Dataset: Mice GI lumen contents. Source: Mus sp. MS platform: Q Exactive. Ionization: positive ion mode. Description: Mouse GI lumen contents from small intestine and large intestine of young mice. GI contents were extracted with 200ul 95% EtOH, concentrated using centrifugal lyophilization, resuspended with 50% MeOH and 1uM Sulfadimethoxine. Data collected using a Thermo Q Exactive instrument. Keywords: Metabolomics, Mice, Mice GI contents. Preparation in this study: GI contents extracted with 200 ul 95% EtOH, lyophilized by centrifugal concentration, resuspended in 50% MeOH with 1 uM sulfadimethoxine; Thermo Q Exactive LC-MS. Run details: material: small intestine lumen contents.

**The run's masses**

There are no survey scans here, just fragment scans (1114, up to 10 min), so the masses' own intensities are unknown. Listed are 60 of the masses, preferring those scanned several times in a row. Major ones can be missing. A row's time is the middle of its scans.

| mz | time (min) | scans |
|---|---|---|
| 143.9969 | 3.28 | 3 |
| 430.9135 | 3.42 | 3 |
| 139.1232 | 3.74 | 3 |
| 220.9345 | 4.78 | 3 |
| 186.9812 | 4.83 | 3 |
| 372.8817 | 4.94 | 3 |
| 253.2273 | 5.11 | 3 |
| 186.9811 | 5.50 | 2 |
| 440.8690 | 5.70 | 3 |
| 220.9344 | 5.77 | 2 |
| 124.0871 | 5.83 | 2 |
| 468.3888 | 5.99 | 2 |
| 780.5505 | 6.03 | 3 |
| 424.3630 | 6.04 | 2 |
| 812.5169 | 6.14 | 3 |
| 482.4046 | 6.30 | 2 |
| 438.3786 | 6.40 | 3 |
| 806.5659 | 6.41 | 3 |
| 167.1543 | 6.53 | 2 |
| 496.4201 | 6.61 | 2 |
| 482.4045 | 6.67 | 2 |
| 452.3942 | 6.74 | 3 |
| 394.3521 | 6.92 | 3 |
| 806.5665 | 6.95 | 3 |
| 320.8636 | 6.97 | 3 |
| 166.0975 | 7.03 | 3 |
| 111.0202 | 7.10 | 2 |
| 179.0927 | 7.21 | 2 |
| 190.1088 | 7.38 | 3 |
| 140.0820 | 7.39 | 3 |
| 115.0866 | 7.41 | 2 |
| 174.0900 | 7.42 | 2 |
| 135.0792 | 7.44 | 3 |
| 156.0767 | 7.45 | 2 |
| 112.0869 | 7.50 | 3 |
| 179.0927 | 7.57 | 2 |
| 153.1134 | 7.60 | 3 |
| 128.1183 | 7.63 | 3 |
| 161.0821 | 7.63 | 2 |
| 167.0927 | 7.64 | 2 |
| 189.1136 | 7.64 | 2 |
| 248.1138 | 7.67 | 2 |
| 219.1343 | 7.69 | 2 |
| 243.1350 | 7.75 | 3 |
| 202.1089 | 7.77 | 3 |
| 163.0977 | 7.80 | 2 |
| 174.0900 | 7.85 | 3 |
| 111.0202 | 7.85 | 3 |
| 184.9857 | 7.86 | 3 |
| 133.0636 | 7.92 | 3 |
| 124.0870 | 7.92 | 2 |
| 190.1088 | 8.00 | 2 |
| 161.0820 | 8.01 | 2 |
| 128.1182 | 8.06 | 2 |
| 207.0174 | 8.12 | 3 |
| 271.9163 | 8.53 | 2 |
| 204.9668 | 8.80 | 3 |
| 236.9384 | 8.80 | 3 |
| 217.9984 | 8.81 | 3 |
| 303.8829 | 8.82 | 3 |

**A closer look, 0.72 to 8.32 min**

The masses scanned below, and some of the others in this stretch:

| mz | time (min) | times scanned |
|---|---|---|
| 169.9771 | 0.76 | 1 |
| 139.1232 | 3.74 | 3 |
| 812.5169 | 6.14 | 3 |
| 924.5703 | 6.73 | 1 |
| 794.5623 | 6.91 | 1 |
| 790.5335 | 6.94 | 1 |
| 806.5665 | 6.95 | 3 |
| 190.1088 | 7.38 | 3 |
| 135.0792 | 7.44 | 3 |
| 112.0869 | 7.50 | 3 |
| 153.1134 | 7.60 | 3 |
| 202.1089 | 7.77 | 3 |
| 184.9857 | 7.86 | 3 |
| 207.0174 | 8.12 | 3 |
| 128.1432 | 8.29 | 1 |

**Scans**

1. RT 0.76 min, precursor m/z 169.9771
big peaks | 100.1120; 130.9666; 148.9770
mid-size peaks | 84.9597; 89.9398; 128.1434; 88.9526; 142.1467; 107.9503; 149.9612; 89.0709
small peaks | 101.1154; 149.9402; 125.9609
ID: Likely iron adduct ion: FeC4H6N2O2+. Estimated probability 0.97.

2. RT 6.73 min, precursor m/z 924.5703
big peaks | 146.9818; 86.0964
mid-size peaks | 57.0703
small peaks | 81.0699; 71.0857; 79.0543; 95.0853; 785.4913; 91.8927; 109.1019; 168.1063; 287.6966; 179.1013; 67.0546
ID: Tentative composition C51H84NNaO10P+. Another ion of the same compound would help confirm this. Estimated probability 0.61.
Annotated peaks: m/z 57.0703 C4H9+; m/z 67.0546 C5H7+; m/z 71.0857 C5H11+; m/z 79.0543 C6H7+; m/z 81.0699 C6H9+; m/z 86.0964 C5H12N+; m/z 95.0853 C7H11+; m/z 109.1019 C8H13+; m/z 146.9818 C2H5NaO4P+; m/z 785.4913 C49H70O6P+

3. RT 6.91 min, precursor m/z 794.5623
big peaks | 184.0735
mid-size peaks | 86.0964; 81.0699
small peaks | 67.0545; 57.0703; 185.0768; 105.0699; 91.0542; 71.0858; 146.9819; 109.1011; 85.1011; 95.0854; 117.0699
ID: Tentative composition C45H79NO8P+. What was isolated is the M+2 isotope of that ion. Estimated probability 0.53.

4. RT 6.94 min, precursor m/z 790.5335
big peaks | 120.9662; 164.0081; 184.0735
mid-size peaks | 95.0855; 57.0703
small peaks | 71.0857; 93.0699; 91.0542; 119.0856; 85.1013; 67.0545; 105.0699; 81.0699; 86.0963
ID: Tentative composition C43H78NNaO8P+. Estimated probability 0.58. Likely class: Glycerophospholipids.
Annotated peaks: m/z 57.0703 C4H9+; m/z 67.0545 C5H7+; m/z 71.0857 C5H11+; m/z 81.0699 C6H9+; m/z 85.1013 C6H13+; m/z 86.0963 C5H12N+; m/z 91.0542 C7H7+; m/z 93.0699 C7H9+; m/z 95.0855 C7H11+; m/z 105.0699 C8H9+; m/z 119.0856 C9H11+; m/z 164.0081 C2H8NNaO4P+

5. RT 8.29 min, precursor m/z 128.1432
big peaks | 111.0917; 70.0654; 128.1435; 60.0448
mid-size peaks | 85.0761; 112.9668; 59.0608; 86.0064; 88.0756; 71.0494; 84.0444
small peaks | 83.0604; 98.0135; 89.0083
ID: Ion C8H18N+, likely [M+H]+ of C8H17N; structure open. Much of the strong signal is not assigned to this ion.

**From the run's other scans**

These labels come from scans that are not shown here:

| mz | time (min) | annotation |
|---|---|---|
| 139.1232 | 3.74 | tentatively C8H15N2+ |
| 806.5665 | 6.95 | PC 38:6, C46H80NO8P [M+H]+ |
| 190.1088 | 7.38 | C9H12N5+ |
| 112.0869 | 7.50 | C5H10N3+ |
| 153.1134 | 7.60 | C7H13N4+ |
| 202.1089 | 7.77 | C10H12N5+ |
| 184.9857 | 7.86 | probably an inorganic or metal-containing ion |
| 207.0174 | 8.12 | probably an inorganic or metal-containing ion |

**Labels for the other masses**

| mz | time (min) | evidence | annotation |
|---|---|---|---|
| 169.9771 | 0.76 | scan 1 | probably an iron adduct ion |
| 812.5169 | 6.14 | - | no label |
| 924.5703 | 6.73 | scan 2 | tentatively C51H84NNaO10P+ |
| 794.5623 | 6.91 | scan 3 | perhaps an isotope peak of C45H79NO8P+ |
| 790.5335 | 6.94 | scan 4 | tentatively C43H78NNaO8P+ |
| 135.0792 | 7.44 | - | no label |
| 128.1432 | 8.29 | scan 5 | probably C8H17N [M+H]+ (the spectrum may be mixed) |